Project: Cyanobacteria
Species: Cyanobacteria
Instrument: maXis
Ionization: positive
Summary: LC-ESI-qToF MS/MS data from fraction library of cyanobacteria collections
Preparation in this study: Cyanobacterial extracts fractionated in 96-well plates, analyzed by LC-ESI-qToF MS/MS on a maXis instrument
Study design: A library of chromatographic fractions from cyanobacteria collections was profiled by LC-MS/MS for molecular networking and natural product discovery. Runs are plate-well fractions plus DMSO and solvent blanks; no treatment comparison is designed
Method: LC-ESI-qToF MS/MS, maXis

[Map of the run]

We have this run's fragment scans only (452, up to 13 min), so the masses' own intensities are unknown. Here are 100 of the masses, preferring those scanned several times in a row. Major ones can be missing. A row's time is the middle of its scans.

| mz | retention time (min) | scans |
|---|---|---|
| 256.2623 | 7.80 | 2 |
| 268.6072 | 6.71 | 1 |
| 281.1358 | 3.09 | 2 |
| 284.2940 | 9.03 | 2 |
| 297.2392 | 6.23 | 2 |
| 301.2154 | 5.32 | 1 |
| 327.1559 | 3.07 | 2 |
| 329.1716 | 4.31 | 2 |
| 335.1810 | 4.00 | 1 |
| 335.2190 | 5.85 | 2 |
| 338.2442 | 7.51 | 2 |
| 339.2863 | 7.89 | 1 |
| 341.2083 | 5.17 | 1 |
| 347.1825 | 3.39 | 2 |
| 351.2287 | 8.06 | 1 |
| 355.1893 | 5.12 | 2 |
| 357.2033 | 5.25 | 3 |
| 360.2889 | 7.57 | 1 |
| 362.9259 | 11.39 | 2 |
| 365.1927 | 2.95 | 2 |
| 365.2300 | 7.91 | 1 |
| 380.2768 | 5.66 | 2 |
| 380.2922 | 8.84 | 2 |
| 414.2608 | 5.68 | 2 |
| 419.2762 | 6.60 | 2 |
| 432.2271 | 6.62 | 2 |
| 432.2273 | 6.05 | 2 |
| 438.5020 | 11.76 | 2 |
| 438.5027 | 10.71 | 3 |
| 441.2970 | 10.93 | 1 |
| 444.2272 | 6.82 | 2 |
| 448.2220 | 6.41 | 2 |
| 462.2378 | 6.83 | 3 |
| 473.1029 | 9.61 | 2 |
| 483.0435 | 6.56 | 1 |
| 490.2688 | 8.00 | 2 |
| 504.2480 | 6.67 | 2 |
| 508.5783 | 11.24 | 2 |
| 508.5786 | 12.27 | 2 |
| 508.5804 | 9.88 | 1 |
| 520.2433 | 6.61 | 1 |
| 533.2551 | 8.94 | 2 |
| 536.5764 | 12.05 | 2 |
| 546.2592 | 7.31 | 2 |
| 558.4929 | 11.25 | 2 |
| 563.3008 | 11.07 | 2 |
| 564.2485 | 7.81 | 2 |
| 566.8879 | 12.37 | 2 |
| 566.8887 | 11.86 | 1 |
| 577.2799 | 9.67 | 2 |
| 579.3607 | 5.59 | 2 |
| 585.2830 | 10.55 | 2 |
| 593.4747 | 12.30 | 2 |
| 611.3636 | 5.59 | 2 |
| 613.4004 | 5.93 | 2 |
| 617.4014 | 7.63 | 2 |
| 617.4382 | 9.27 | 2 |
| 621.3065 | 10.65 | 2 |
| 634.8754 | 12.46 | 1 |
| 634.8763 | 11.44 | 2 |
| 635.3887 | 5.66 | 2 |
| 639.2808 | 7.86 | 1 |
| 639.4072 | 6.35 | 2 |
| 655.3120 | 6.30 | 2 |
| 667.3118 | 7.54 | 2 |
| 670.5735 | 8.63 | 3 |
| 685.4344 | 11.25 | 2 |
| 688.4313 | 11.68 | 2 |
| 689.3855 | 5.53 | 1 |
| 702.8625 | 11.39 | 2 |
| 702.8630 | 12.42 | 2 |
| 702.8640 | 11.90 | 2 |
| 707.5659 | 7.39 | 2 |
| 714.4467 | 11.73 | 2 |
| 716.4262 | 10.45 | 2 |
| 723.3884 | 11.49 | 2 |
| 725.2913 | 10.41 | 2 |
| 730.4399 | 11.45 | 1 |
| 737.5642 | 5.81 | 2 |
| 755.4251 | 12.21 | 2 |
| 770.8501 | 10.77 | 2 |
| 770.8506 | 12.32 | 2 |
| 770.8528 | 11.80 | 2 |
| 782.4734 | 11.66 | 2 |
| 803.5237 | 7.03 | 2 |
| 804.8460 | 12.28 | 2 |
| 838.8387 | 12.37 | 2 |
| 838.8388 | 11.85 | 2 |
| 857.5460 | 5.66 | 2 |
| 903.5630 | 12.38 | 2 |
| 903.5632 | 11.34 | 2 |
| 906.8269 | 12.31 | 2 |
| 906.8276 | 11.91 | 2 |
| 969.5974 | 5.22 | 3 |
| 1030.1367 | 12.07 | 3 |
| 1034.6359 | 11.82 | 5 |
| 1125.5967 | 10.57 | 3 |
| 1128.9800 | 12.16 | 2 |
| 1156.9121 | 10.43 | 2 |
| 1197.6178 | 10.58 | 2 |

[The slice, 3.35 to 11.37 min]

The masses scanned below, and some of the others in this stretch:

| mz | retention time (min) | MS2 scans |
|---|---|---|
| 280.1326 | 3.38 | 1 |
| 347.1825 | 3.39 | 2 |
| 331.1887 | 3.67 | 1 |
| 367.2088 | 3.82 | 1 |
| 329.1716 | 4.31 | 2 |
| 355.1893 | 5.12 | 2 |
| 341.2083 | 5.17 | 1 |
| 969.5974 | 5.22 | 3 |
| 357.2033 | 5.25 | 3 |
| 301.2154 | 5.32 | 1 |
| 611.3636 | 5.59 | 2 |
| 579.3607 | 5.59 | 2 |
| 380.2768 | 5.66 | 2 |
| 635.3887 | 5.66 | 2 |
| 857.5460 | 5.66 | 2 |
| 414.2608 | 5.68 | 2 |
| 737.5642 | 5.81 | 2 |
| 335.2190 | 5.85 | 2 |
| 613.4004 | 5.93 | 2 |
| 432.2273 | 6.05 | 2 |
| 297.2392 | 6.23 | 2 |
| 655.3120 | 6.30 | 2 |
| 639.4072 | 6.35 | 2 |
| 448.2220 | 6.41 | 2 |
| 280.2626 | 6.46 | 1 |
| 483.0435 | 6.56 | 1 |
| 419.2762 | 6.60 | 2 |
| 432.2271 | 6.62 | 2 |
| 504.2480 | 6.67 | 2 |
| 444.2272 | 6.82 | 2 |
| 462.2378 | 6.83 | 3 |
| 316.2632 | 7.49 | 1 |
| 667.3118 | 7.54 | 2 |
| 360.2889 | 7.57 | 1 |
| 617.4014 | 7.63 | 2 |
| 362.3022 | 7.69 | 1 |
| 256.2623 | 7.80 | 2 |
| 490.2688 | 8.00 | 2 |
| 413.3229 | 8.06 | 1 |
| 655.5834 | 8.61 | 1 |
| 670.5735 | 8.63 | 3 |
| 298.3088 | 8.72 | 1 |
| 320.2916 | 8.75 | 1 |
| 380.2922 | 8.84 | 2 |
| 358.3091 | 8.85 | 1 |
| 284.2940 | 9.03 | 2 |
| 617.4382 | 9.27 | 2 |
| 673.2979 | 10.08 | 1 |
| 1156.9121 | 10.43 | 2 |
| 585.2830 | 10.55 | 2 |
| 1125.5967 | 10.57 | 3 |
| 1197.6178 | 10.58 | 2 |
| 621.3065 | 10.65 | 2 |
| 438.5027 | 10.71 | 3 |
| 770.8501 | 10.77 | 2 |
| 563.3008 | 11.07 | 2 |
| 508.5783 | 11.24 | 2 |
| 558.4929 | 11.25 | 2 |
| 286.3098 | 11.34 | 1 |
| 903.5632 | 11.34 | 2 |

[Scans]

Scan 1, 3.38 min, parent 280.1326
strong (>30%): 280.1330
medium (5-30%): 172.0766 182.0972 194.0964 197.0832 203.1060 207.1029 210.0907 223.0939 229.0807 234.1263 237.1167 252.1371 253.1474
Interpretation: Ion formula probably C18H18NO2+.
Annotated peaks:
280.1330: C18H18NO2+ precursor
252.1371: C17H18NO+
234.1263: C17H16N+
210.0907: C14H12NO+
203.1060: C13H15O2+
194.0964: C14H12N+
182.0972: C13H12N+
172.0766: C11H10NO+

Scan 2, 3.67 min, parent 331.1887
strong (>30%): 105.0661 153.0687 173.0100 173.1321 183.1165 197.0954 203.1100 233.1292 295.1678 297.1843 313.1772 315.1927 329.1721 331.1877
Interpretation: Ion formula probably C20H27O4+.

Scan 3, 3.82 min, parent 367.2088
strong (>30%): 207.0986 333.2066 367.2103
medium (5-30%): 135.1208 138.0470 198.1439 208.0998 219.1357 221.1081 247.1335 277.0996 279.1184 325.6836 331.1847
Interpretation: Ion formula C18H32NaO6+; adduct and structure open. This scan alone may not settle the call.

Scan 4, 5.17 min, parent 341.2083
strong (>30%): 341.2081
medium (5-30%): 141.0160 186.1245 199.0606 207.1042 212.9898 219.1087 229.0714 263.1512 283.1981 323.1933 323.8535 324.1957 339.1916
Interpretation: Ion formula probably C22H29O3+. This scan alone may not settle the call.

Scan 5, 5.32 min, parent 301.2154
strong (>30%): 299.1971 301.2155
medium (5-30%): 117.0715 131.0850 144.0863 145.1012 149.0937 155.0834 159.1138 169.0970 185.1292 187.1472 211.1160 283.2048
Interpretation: Ion formula C20H29O2+; adduct and structure open.

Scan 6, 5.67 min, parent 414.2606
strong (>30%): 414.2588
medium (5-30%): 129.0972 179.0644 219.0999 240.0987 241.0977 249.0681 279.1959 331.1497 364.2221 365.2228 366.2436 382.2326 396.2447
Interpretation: Ion formula probably C25H36NO4+. This scan alone may not settle the call.

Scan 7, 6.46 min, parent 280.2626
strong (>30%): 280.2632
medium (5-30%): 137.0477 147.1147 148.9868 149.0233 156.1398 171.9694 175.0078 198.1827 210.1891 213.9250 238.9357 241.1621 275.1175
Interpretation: Ion formula probably C18H34NO+.

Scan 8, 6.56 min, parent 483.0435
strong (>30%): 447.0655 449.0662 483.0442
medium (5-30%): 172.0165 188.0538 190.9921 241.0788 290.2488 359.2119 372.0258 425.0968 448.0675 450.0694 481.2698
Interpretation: [M+Na]+ of C20H23Cl3N2O2S; best candidate, uncertain: Barbamide, COC(=CC(=O)N(C)C(Cc1ccccc1)c1nccs1)CC(C)C(Cl)(Cl)Cl. This scan alone may not settle the call.
Annotated peaks:
483.0442: C20H23Cl3N2NaO2S+ precursor
447.0655: C20H22Cl2N2NaO2S+
188.0538: C11H10NS+
Ranked candidates for C20H23Cl3N2O2S [M+Na]+:
Barbamide, COC(=CC(=O)N(C)C(Cc1ccccc1)c1nccs1)CC(C)C(Cl)(Cl)Cl (0.54)
something else (0.46)

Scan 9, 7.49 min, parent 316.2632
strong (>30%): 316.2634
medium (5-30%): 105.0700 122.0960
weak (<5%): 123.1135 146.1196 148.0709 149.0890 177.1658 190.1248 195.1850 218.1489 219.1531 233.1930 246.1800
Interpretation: Ion formula probably C21H34NO+.
Annotated peaks:
316.2634: C21H34NO+ precursor
190.1248: C12H16NO+
122.0960: C8H12N+
105.0700: C8H9+
Ranked candidates:
Grenadamide, CCCCCCCC1CC1CCC(=O)NCCc1ccccc1 as [M+H]+ (0.13)
CCCCCCCCCCC(O)CC(=O)NCCc1ccccc1 as [M+H-H2O]+ (in silico) (0.11)
something else (0.76)

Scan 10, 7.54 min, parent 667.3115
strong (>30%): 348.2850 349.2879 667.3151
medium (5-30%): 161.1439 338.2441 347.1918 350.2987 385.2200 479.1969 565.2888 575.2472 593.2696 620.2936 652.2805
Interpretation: Ion formula probably C38H43N4O7+. This scan alone may not settle the call.

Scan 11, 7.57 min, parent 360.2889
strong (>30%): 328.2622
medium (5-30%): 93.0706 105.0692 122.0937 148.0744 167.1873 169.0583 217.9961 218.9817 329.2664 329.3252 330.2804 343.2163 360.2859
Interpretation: Likely formula C23H37NO2 ([M+H]+, ion C23H38NO2+).
Annotated peaks:
360.2859: C23H38NO2+ precursor
330.2804: C22H36NO+
328.2622: C22H34NO+
148.0744: C9H10NO+
105.0692: C8H9+
93.0706: C7H9+
Ranked candidates for C23H37NO2 [M+H]+:
Hermitamide A, CCCCCCCC(CC=CCCC(=O)NCCc1ccccc1)OC (0.47)
something else (0.53)

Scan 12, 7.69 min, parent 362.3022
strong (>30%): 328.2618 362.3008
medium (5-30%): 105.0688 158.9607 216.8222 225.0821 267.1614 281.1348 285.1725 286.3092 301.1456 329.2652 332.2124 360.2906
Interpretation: Ion formula probably C23H40NO2+. This scan alone may not settle the call.

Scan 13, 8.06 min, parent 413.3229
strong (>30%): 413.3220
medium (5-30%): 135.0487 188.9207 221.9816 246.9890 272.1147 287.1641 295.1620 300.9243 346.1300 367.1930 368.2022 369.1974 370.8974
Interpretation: Ion formula C22H46NaO5+; adduct and structure open. Another ion of the same compound would help confirm this.

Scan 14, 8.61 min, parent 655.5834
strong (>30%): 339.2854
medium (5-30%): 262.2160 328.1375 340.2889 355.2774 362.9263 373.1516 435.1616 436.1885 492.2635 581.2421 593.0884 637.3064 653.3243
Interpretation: Ion formula probably C38H80NaO6+. This scan alone may not settle the call.

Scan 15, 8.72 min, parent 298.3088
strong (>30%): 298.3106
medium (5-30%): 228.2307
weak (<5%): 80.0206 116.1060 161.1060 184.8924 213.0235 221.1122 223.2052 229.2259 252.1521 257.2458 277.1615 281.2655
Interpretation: Ion formula C19H40NO+; adduct and structure open. This scan alone may not settle the call.

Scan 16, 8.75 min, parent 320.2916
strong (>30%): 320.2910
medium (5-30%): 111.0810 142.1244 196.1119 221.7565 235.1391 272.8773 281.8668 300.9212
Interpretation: Ion formula probably C19H39NNaO+. Another ion of the same compound would help confirm this.

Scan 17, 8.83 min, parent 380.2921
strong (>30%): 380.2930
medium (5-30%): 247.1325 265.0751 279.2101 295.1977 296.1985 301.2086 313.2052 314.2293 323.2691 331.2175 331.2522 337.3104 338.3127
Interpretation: Ion formula probably C24H39NNaO+. Another ion of the same compound would help confirm this.

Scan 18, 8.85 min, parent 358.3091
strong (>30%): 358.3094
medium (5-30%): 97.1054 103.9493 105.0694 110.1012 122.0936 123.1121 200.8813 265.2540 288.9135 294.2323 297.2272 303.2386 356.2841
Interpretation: Ion formula probably C24H40NO+. This scan alone may not settle the call.

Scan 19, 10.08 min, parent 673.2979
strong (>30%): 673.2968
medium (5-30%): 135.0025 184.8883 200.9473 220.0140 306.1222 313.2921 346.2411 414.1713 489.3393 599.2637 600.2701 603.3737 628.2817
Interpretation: Ion formula probably C38H42N4NaO6+. This scan alone may not settle the call.
Annotated peaks:
673.2968: C38H42N4NaO6+ precursor
628.2817: C37H39N3NaO5+
600.2701: C37H39NNaO5+
135.0025: C2H3N2O5+

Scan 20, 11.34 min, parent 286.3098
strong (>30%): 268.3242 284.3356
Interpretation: Ion formula probably C18H40NO+. This scan alone may not settle the call.

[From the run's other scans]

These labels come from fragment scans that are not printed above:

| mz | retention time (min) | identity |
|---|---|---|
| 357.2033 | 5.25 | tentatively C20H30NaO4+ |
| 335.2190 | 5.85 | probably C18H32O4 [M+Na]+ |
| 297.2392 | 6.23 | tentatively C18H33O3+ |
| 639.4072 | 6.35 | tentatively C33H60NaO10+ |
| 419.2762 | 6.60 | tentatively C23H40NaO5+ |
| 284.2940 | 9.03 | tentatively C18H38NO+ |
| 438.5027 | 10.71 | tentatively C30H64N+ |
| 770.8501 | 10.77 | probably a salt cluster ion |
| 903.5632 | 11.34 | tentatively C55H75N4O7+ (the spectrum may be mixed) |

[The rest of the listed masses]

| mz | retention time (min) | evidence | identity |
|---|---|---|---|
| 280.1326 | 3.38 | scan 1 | tentatively C18H18NO2+ |
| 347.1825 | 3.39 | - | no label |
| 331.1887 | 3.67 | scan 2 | tentatively C20H27O4+ |
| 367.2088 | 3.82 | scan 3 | probably C18H32NaO6+ |
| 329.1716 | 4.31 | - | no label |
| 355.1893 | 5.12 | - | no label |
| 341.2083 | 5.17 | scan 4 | tentatively C22H29O3+ |
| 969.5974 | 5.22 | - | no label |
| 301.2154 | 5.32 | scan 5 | probably C20H29O2+ |
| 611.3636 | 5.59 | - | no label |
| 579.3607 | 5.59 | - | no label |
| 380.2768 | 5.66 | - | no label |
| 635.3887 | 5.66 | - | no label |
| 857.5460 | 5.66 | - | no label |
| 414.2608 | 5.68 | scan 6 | tentatively C25H36NO4+ |
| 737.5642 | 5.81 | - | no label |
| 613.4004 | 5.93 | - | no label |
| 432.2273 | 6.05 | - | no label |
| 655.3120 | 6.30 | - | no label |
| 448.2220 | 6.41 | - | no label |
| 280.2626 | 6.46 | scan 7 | tentatively C18H34NO+ |
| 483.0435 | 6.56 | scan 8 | tentatively Barbamide, C20H23Cl3N2O2S [M+Na]+ |
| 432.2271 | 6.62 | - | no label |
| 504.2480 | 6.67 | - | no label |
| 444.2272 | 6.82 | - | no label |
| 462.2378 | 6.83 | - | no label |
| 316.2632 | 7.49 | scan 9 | tentatively C21H34NO+ |
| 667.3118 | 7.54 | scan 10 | tentatively C38H43N4O7+ |
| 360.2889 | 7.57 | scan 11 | probably C23H37NO2 [M+H]+ |
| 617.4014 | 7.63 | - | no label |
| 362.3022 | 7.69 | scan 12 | tentatively C23H40NO2+ |
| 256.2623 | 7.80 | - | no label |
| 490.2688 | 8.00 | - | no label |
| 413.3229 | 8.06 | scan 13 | probably C22H46NaO5+ |
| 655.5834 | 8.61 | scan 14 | tentatively C38H80NaO6+ |
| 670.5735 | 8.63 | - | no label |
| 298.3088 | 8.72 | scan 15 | probably C19H40NO+ |
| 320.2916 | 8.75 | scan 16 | tentatively C19H39NNaO+ |
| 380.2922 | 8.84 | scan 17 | tentatively C24H39NNaO+ |
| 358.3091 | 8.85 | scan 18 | tentatively C24H40NO+ |
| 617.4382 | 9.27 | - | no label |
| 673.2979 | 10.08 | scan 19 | tentatively C38H42N4NaO6+ |
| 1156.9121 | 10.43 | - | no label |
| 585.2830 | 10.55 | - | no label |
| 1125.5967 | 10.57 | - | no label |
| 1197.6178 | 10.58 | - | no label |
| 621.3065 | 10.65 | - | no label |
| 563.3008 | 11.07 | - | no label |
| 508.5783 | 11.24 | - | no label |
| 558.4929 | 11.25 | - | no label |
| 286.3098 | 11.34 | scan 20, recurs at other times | tentatively C18H40NO+ (perhaps background, or a peak's tail) |